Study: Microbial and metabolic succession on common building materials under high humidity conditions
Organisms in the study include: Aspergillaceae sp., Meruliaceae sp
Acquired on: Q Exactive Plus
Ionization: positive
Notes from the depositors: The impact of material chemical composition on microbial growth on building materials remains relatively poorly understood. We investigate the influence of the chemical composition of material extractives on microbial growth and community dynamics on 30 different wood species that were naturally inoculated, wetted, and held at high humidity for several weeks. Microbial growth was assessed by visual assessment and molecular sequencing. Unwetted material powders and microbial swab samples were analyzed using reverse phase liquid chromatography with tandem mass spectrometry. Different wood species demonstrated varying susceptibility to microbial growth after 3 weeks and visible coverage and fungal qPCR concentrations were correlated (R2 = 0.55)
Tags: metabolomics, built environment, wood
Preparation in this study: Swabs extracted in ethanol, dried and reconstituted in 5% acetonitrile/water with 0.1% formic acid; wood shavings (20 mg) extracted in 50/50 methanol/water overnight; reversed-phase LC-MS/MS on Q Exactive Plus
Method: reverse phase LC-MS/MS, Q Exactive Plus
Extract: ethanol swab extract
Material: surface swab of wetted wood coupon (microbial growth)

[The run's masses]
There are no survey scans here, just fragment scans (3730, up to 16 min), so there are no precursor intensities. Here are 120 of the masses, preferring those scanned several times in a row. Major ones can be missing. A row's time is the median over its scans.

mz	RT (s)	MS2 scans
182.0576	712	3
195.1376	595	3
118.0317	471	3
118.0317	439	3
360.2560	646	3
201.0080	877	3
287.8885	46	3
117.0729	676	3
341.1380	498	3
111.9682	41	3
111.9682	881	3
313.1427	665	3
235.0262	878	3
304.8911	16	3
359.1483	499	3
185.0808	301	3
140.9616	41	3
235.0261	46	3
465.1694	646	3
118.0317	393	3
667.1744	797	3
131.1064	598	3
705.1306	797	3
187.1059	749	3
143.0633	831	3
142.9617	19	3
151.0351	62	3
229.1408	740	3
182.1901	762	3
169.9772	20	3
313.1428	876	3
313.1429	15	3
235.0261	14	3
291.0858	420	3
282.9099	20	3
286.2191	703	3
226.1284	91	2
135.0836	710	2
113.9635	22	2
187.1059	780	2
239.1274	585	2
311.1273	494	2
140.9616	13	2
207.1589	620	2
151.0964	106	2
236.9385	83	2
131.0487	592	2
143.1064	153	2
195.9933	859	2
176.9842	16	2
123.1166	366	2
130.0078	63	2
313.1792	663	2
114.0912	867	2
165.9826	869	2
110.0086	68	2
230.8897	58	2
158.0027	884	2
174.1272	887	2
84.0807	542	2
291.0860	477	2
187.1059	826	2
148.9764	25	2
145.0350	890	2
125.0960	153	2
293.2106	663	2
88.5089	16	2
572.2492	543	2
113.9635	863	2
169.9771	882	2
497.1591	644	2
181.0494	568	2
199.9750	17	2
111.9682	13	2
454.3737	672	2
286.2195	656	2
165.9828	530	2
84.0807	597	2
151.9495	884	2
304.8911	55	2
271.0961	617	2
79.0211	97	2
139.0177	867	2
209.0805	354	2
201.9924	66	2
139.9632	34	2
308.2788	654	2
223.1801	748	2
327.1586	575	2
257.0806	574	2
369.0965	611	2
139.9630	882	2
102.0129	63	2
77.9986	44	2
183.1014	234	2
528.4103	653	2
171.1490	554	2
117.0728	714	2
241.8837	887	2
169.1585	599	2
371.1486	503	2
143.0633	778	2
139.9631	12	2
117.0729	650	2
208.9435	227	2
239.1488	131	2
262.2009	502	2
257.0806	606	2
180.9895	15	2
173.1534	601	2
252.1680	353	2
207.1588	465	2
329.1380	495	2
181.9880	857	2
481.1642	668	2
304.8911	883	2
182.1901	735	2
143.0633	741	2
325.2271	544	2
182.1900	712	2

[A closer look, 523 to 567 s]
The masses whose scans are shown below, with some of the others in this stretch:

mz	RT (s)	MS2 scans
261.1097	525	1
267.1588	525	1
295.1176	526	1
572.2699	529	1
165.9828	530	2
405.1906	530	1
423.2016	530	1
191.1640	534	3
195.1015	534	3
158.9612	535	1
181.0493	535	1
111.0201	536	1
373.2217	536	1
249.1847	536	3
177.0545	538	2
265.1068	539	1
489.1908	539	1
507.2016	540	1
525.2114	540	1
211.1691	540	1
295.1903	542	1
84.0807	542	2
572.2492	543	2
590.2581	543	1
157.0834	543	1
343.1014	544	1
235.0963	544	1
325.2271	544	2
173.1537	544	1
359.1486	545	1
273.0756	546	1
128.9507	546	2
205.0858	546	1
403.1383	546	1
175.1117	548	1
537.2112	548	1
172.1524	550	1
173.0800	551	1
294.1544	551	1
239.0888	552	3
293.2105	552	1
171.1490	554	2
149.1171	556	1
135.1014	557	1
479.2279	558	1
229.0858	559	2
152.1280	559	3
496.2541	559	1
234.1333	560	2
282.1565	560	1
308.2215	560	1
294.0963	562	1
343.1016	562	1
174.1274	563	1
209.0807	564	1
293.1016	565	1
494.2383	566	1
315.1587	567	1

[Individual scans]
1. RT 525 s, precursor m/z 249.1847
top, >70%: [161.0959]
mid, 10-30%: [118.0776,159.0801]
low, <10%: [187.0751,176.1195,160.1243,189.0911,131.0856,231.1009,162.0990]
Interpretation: Ion formula C16H25O2+; adduct and structure open. May be an in-source fragment. Estimated probability 0.98.
Fragment ions: 161.0959 = C11H13O+ (loss of C5H12O); 131.0856 = C10H11+; 118.0776 = C9H10+•

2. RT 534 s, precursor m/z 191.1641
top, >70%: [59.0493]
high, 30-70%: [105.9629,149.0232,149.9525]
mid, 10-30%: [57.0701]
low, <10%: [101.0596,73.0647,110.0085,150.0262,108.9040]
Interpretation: Ion C10H23O3+, likely [M+H]+ of C10H22O3; structure open. Much of the strong signal is not assigned to this ion.

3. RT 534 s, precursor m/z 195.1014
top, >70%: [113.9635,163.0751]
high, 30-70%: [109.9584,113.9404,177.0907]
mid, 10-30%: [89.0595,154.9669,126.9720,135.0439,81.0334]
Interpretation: Ion C11H15O3+, likely [M+H]+ of C11H14O3; structure open. Much of the strong signal is not assigned to this ion.

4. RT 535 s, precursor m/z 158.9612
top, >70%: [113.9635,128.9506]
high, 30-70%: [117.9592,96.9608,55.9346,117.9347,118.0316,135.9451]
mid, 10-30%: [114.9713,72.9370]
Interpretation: Reads as inorganic or metal-containing ion. Estimated probability 0.80.

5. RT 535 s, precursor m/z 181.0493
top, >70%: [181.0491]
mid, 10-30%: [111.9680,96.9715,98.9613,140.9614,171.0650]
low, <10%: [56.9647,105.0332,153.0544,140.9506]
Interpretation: Ion formula C9H9O4+; adduct and structure open. This ion alone may not settle the call.

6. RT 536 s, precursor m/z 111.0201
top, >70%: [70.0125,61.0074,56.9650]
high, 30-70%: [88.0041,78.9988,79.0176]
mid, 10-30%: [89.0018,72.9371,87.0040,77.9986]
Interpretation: No confident formula. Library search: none.

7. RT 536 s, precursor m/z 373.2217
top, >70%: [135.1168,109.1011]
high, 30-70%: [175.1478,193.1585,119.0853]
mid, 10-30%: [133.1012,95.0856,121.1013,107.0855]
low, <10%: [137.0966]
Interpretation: Ion C19H33O7+, likely [M+H]+ of C19H32O7; structure open. Estimated probability 0.95. Class: Fatty Acyls.
Candidates for C19H32O7 [M+H]+, with the chance of each: CC1=CC(=O)CC(C)(C)C1CCC(C)OC1OC(CO)C(O)C(O)C1O 0.12; other 0.88
Fragment ions: 193.1585 = C13H21O+; 175.1478 = C13H19+; 137.0966 = C9H13O+; 135.1168 = C10H15+; 133.1012 = C10H13+; 121.1013 = C9H13+; 119.0853 = C9H11+; 109.1011 = C8H13+; 107.0855 = C8H11+; 95.0856 = C7H11+

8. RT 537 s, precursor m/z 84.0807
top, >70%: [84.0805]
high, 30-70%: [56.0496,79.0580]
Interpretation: Ion formula C5H10N+; adduct and structure open. This scan alone may not settle the call. Estimated probability 0.98.
Candidates for C5H9N [M+H]+, with the chance of each: Pentanenitrile, CCCCC#N 0.14; 2-Methylbutyronitrile, CCC(C)C#N 0.03; other 0.83
Fragment ions: 84.0805 = C5H10N+ (precursor); 56.0496 = C3H6N+ (loss of C2H4)

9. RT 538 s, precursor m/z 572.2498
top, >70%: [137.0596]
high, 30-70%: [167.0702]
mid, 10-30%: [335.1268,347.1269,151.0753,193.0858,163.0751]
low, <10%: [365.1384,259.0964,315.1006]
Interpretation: Ion C30H38NO10+, likely [M+NH4]+ of C30H34O10; structure open. Estimated probability 0.95.
Fragment ions: 365.1384 = C22H21O5+; 347.1269 = C22H19O4+; 335.1268 = C21H19O4+; 259.0964 = C15H15O4+; 193.0858 = C11H13O3+; 167.0702 = C9H11O3+; 163.0751 = C10H11O2+; 151.0753 = C9H11O2+; 137.0596 = C8H9O2+

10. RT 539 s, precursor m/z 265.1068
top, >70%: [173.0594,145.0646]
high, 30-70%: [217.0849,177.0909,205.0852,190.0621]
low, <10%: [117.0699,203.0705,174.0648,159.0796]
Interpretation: Ion formula C14H17O5+; adduct and structure open. Estimated probability 1.00.
Fragment ions: 217.0849 = C13H13O3+ (loss of CH4O2); 205.0852 = C12H13O3+ (loss of C2H4O2); 203.0705 = C12H11O3+ (loss of C2H6O2); 190.0621 = C11H10O3+•; 177.0909 = C11H13O2+ (loss of C3H4O3); 173.0594 = C11H9O2+ (loss of C3H8O3); 159.0796 = C11H11O+; 145.0646 = C10H9O+; 117.0699 = C9H9+

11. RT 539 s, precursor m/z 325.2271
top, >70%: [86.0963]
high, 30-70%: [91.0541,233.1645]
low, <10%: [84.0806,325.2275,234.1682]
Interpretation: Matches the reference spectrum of Denatonium. Formula C21H29N2O, ion [M]+, structure C(=O)(C[N+](CC)(CC)Cc1ccccc1)Nc1c(C)cccc1C.
Fragment ions: 325.2275 = C21H29N2O+ (precursor); 233.1645 = C14H21N2O+ (loss of C7H8); 91.0541 = C7H7+ benzyl/tropylium; 86.0963 = C5H12N+; 84.0806 = C5H10N+

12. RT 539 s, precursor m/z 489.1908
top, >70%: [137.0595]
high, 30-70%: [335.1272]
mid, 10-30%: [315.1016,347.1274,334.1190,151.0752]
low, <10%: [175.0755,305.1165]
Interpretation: Ion formula probably C29H29O7+. Estimated probability 0.77.
Fragment ions: 347.1274 = C22H19O4+; 335.1272 = C21H19O4+; 334.1190 = C21H18O4+•; 315.1016 = C21H15O3+; 305.1165 = C20H17O3+; 175.0755 = C11H11O2+; 151.0752 = C9H11O2+; 137.0595 = C8H9O2+

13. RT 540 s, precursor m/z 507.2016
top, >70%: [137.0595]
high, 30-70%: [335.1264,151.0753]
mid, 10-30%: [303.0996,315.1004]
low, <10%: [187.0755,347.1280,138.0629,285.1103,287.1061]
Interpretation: Ion C29H31O8+, likely [M+H]+ of C29H30O8; structure open. Estimated probability 0.75.
Fragment ions: 347.1280 = C22H19O4+; 335.1264 = C21H19O4+; 315.1004 = C21H15O3+; 287.1061 = C20H15O2+; 187.0755 = C12H11O2+; 151.0753 = C9H11O2+; 137.0595 = C8H9O2+

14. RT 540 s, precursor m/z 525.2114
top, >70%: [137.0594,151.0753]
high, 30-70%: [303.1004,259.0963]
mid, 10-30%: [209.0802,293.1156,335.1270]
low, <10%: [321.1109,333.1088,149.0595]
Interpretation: Ion formula probably C29H33O9+. Estimated probability 0.79.
Fragment ions: 335.1270 = C21H19O4+; 321.1109 = C20H17O4+; 303.1004 = C20H15O3+; 293.1156 = C19H17O3+; 259.0963 = C15H15O4+; 209.0802 = C11H13O4+; 151.0753 = C9H11O2+; 149.0595 = C9H9O2+; 137.0594 = C8H9O2+

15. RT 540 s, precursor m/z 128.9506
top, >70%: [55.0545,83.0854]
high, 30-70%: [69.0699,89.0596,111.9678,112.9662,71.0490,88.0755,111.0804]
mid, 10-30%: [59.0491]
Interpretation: No confident formula. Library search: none.

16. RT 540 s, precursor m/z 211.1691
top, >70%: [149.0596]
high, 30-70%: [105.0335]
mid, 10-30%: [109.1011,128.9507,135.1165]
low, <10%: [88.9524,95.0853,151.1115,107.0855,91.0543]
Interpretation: Ion C13H23O2+, likely [M+H]+ of C13H22O2; structure open. Much of the strong signal is not assigned to this ion.

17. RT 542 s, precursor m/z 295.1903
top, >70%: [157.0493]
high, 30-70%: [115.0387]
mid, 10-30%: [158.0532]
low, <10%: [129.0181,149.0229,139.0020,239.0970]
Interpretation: Ion C17H27O4+, likely [M+H]+ of C17H26O4; structure open. Estimated probability 0.73.
Fragment ions: 157.0493 = C7H9O4+; 149.0229 = C8H5O3+; 129.0181 = C5H5O4+; 115.0387 = C5H7O3+

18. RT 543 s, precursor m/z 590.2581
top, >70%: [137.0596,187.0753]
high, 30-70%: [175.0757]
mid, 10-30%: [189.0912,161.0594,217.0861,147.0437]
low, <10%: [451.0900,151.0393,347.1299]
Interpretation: Ion C30H40NO11+, likely [M+NH4]+ of C30H36O11; structure open. Estimated probability 0.95.
Fragment ions: 217.0861 = C13H13O3+; 189.0912 = C12H13O2+; 187.0753 = C12H11O2+; 175.0757 = C11H11O2+; 161.0594 = C10H9O2+; 151.0393 = C8H7O3+; 147.0437 = C9H7O2+; 137.0596 = C8H9O2+

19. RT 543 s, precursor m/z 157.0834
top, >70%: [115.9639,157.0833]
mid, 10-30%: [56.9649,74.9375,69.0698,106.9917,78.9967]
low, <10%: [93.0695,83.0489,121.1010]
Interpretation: Ion formula probably C6H14NaO3+. This scan alone may not settle the call. Much of the strong signal is not assigned to this ion.

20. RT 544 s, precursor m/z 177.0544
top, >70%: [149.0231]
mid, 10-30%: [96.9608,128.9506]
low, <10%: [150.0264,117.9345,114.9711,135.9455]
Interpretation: [M+H-H2O]+ of C10H10O4; probably Monoethyl phthalate, CCOC(=O)c1ccccc1C(=O)O or a near isomer. Estimated probability 0.78.
Candidates for C10H10O4 [M+H-H2O]+, with the chance of each: Monoethyl phthalate, CCOC(=O)c1ccccc1C(=O)O 0.26; other 0.74
Fragment ions: 149.0231 = C8H5O3+ (loss of C2H4)

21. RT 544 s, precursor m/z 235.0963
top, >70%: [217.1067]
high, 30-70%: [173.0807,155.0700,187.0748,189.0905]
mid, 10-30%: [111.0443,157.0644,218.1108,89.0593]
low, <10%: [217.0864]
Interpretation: Ion C13H15O4+, likely [M+H]+ of C13H14O4; structure open.

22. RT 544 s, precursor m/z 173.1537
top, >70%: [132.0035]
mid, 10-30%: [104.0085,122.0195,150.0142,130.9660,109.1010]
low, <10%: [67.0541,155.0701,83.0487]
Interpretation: Ion C10H21O2+, likely [M+H]+ of C10H20O2; structure open. Much of the strong signal is not assigned to this ion.

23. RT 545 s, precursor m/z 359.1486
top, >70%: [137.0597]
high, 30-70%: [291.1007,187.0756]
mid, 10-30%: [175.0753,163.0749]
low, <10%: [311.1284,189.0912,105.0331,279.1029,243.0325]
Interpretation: Tentatively pinoresinol, COc1cc(C2OCC3C(c4ccc(O)c(OC)c4)OCC23)ccc1O or a related isomer (C20H22O6, [M+H]+). Estimated probability 0.63.
Candidates for C20H22O6 [M+H]+, with the chance of each: pinoresinol, COc1cc(C2OCC3C(c4ccc(O)c(OC)c4)OCC23)ccc1O 0.14; COc1cc(C2c3cc(O)c(OC)cc3CC3C(O)OCC23)ccc1O 0.08; COc1ccc(C2OCC3C(c4ccc(OC)c(O)c4)OCC23)cc1O 0.04; COc1ccc(C2OCC3C(c4ccc(O)c(OC)c4)OCC23)cc1O 0.04; other 0.70
Fragment ions: 311.1284 = C19H19O4+ (loss of CH4O2); 291.1007 = C19H15O3+; 189.0912 = C12H13O2+; 187.0756 = C12H11O2+; 175.0753 = C11H11O2+; 163.0749 = C10H11O2+; 137.0597 = C8H9O2+; 105.0331 = C7H5O+

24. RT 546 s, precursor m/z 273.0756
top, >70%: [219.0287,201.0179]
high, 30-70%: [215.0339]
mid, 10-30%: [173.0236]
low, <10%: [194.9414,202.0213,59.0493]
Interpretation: Ion formula C15H13O5+; adduct and structure open. Estimated probability 0.92.
Fragment ions: 219.0287 = C11H7O5+ (loss of C4H6); 215.0339 = C12H7O4+ (loss of C3H6O); 59.0493 = C3H7O+

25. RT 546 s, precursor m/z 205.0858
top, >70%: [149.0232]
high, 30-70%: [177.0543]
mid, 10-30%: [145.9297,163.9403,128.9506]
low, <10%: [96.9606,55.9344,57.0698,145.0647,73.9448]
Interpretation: Ion formula probably C12H13O3+. Estimated probability 0.89.
Candidates, with the chance of each: Monobutyl phthalate, CCCCOC(=O)c1ccccc1C(=O)O as [M+H-H2O]+ 0.20; spiro[2H-1-benzofuran-6,1'-cyclobutane]-2-carboxylic acid, O=C(O)C1C=C2C=CC3(C=C2O1)CCC3 as [M+H]+ 0.09; Diethyl phthalate, CCOC(=O)c1ccccc1C(=O)OCC as [M+H-H2O]+ 0.09; ethyl 4-prop-2-enoylbenzoate, C=CC(=O)c1ccc(C(=O)OCC)cc1 as [M+H]+ 0.03; other 0.59
Fragment ions: 177.0543 = C10H9O3+ (loss of C2H4); 149.0232 = C8H5O3+ (loss of C4H8); 145.0647 = C10H9O+ (loss of C2H4O2); 57.0698 = C4H9+

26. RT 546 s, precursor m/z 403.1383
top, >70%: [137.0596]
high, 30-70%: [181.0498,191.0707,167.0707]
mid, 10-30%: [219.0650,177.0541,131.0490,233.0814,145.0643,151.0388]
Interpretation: Ion C21H23O8+, likely [M+H]+ of C21H22O8; structure open. Estimated probability 0.89.
Fragment ions: 233.0814 = C13H13O4+; 219.0650 = C12H11O4+; 191.0707 = C11H11O3+; 181.0498 = C9H9O4+; 177.0541 = C10H9O3+; 167.0707 = C9H11O3+; 151.0388 = C8H7O3+; 145.0643 = C10H9O+; 137.0596 = C8H9O2+; 131.0490 = C9H7O+

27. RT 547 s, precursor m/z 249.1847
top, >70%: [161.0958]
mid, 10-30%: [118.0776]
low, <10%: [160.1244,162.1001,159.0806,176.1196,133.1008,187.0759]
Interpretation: Ion formula C16H25O2+; adduct and structure open. May be an in-source fragment. Estimated probability 0.98.
Fragment ions: 161.0958 = C11H13O+ (loss of C5H12O); 133.1008 = C10H13+; 118.0776 = C9H10+•

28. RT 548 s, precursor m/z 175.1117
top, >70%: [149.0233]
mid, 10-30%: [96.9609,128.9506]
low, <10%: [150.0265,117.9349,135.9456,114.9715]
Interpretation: Ion formula probably C12H15O+. May be an in-source fragment. Much of the strong signal is not assigned to this ion.

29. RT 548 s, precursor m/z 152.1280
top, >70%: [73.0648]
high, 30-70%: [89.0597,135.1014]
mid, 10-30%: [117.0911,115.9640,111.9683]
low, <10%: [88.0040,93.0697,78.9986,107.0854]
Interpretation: Tentatively 2-(2-Ethoxyethoxy)ethanol, CCOCCOCCO (C6H14O3, [M+NH4]+). Estimated probability 0.65. Class: Organooxygen compounds.
Candidates for C6H14O3 [M+NH4]+, with the chance of each: 2-(2-Ethoxyethoxy)ethanol, CCOCCOCCO 0.65; other 0.35
Fragment ions: 135.1014 = C6H15O3+ (loss of NH3); 117.0911 = C6H13O2+ (loss of H2O + NH3); 89.0597 = C4H9O2+; 73.0648 = C4H9O+

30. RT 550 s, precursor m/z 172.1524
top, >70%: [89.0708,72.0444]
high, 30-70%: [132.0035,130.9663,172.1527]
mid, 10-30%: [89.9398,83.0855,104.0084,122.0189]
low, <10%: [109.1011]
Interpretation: Tentatively 3-Cyclohexyl-1,1-dimethylurea, CN(C)C(=O)NC1CCCCC1 or a related isomer (C9H18N2O, [M+H]+). What was isolated is the M+1 isotope of that ion. Estimated probability 0.51.

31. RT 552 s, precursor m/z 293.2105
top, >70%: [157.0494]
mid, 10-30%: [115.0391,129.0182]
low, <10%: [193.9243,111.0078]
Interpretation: Small ions: 115.0391 C5H7O3+. No confident formula. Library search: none.

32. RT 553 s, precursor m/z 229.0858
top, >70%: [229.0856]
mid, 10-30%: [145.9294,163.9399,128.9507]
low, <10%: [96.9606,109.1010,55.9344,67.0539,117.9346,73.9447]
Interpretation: Reads as inorganic or metal-containing ion. Estimated probability 0.80.

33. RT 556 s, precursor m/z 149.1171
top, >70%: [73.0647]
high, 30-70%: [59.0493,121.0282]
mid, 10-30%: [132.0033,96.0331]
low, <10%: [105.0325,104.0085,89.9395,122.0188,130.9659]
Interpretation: Ion C7H17O3+, likely [M+H]+ of C7H16O3; structure open. Estimated probability 0.95. Class: Organooxygen compounds.
Candidates for C7H16O3 [M+H]+, with the chance of each: 1-(1-methoxypropan-2-yloxy)propan-2-ol, COCC(C)OCC(C)O 0.08; 2-(2-methoxypropoxy)propan-1-ol, COC(C)COC(C)CO 0.03; 1-(2-methoxypropoxy)propan-2-ol, COC(C)COCC(C)O 0.03; other 0.86
Fragment ions: 73.0647 = C4H9O+ (loss of C3H8O2); 59.0493 = C3H7O+ (loss of C4H10O2)

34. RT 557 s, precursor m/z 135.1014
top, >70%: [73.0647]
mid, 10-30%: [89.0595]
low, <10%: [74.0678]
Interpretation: Ion formula C6H15O3+; adduct and structure open. Estimated probability 1.00.
Fragment ions: 89.0595 = C4H9O2+ (loss of C2H6O); 73.0647 = C4H9O+ (loss of C2H6O2)

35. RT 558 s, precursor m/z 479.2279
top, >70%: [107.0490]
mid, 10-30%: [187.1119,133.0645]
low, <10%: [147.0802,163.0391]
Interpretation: Tentatively OCC1OC(OC(CCc2ccc(O)cc2)CC(O)CCc2ccc(O)cc2)C(O)C(O)C1O or a related isomer (C25H34O9, [M+H]+). Estimated probability 0.60.
Fragment ions: 187.1119 = C13H15O+; 163.0391 = C9H7O3+; 147.0802 = C10H11O+; 133.0645 = C9H9O+; 107.0490 = C7H7O+

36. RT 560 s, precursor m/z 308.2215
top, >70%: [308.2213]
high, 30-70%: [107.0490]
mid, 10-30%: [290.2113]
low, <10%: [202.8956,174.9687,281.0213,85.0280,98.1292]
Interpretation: Ion formula C18H30NO3+; adduct and structure open. Estimated probability 0.99.
Fragment ions: 308.2213 = C18H30NO3+ (precursor); 290.2113 = C18H28NO2+ (loss of H2O); 107.0490 = C7H7O+; 85.0280 = C4H5O2+

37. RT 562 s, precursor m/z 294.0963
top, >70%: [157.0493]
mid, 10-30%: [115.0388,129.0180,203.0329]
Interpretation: Ion formula probably C14H16NO6+. Estimated probability 0.90.
Fragment ions: 203.0329 = C11H7O4+ (loss of C3H9NO2); 157.0493 = C7H9O4+; 129.0180 = C5H5O4+; 115.0388 = C5H7O3+

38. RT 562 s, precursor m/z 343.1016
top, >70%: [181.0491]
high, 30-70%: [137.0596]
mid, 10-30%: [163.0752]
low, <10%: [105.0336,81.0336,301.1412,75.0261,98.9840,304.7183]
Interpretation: Tentatively COc1cc(C(=O)OCC2OC(O)C(O)C(O)C2O)cc(OC)c1O or a related isomer (C15H20O10, [M+H-H2O]+). Estimated probability 0.51.
Candidates for C15H20O10 [M+H-H2O]+, with the chance of each: COc1cc(C(=O)OCC2OC(O)C(O)C(O)C2O)cc(OC)c1O 0.31; Benzoic acid + 1O, 2MeO, O-Hex, COc1cc(C(=O)OC2OC(CO)C(O)C(O)C2O)cc(OC)c1O 0.09; Glucosyringic acid, COc1cc(C(=O)O)cc(OC)c1OC1OC(CO)C(O)C(O)C1O 0.07; COc1cc(C(=O)OC2C(O)OC(CO)C(O)C2O)cc(OC)c1O 0.03; other 0.50
Fragment ions: 181.0491 = C9H9O4+; 163.0752 = C10H11O2+; 137.0596 = C8H9O2+; 105.0336 = C7H5O+; 81.0336 = C5H5O+

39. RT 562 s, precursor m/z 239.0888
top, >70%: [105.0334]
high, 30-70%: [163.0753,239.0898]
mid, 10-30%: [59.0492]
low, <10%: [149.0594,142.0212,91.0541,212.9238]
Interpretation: Ion formula C10H16NaO5+; adduct and structure open. This ion alone may not settle the call. Estimated probability 0.97.
Fragment ions: 239.0898 = C10H16NaO5+ (precursor); 163.0753 = C10H11O2+; 149.0594 = C9H9O2+; 105.0334 = C7H5O+; 91.0541 = C7H7+; 59.0492 = C3H7O+

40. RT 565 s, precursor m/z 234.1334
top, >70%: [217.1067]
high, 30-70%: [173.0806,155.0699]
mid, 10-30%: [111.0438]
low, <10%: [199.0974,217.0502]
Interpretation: Ion formula C10H20NO5+; adduct and structure open. Estimated probability 1.00.
Fragment ions: 217.1067 = C10H17O5+ (loss of NH3); 173.0806 = C8H13O4+ (loss of C2H7NO); 155.0699 = C8H11O3+; 111.0438 = C6H7O2+

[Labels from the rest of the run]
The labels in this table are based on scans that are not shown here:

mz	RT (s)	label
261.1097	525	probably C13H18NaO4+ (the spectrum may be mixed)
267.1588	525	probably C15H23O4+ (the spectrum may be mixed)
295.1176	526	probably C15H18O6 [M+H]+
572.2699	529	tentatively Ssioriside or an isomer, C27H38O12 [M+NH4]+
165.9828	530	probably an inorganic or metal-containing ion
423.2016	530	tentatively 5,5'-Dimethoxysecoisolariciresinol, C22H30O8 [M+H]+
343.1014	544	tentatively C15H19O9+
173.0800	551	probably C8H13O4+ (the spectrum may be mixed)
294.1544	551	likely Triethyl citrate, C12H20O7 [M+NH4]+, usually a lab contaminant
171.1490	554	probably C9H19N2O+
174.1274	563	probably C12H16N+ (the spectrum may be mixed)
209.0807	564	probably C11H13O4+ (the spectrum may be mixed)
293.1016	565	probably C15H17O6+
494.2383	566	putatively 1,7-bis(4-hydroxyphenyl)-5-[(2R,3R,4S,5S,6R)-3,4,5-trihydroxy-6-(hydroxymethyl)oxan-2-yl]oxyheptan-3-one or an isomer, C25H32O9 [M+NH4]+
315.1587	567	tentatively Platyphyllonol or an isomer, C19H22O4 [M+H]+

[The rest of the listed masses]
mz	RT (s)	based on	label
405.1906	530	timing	probably [M+H-H2O]+ of the molecule that gives 423.2016 (tentatively 5,5'-Dimethoxysecoisolariciresinol)
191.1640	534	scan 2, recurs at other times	probably C10H22O3 [M+H]+ (the spectrum may be mixed) (perhaps background, or a peak's tail)
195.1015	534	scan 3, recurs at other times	probably C11H14O3 [M+H]+ (the spectrum may be mixed) (perhaps background, or a peak's tail)
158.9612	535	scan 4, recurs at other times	probably an inorganic or metal-containing ion (perhaps background, or a peak's tail)
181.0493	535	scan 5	probably C9H9O4+
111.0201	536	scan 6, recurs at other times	unknown (perhaps background, or a peak's tail)
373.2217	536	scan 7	probably C19H32O7 [M+H]+
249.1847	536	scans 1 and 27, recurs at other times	C16H25O2+ (perhaps background, or a peak's tail)
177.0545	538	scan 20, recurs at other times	likely Monoethyl phthalate or an isomer, C10H10O4 [M+H-H2O]+, usually a lab contaminant (perhaps background, or a peak's tail)
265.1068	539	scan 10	C14H17O5+
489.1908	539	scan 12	tentatively C29H29O7+
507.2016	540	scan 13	probably C29H30O8 [M+H]+
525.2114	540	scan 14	tentatively C29H33O9+
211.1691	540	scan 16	probably C13H22O2 [M+H]+ (the spectrum may be mixed)
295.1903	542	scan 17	probably C17H26O4 [M+H]+
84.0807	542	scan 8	probably C5H10N+
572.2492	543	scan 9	probably C30H34O10 [M+NH4]+
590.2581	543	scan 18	probably C30H36O11 [M+NH4]+
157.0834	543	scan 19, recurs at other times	tentatively C6H14NaO3+ (the spectrum may be mixed) (perhaps background, or a peak's tail)
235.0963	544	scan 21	probably C13H14O4 [M+H]+
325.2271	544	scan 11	putatively Denatonium, C21H29N2O [M]+, usually a lab contaminant
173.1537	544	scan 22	probably C10H20O2 [M+H]+ (the spectrum may be mixed)
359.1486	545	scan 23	tentatively pinoresinol or an isomer, C20H22O6 [M+H]+
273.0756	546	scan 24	C15H13O5+
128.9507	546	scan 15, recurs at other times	unknown (perhaps background, or a peak's tail)
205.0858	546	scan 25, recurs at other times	tentatively C12H13O3+ (perhaps background, or a peak's tail)
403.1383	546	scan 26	probably C21H22O8 [M+H]+
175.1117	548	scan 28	tentatively C12H15O+ (the spectrum may be mixed)
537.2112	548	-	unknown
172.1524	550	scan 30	perhaps an isotope peak of C9H19N2O+
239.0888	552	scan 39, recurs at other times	probably C10H16NaO5+ (perhaps background, or a peak's tail)
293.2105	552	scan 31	unknown
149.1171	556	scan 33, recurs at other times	probably C7H16O3 [M+H]+ (perhaps background, or a peak's tail)
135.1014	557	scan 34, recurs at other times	C6H15O3+ (perhaps background, or a peak's tail)
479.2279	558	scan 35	tentatively OCC1OC(OC(CCc2ccc(O)cc2)CC(O)CCc2ccc(O)cc2)C(O)C(O)C1O or an isomer, C25H34O9 [M+H]+
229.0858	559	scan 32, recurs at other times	probably an inorganic or metal-containing ion (perhaps background, or a peak's tail)
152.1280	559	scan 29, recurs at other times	tentatively 2-(2-Ethoxyethoxy)ethanol, C6H14O3 [M+NH4]+, usually a lab contaminant (perhaps background, or a peak's tail)
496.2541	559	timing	probably [M+NH4]+ of the molecule that gives 479.2279 (C25H34O9)
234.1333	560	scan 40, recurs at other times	C10H20NO5+ (perhaps background, or a peak's tail)
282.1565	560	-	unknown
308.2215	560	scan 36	C18H30NO3+
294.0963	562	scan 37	tentatively C14H16NO6+
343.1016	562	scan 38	tentatively COc1cc(C(=O)OCC2OC(O)C(O)C(O)C2O)cc(OC)c1O or an isomer, C15H20O10 [M+H-H2O]+

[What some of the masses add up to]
- At 530 s, 2 masses probably come from one molecule, tentatively 5,5'-Dimethoxysecoisolariciresinol (C22H30O8): 423.2016 [M+H]+ and 405.1906 [M+H-H2O]+.
- At 558 s, 2 masses probably come from one molecule, tentatively OCC1OC(OC(CCc2ccc(O)cc2)CC(O)CCc2ccc(O)cc2)C(O)C(O)C1O or an isomer (C25H34O9): 479.2279 [M+H]+ and 496.2541 [M+NH4]+.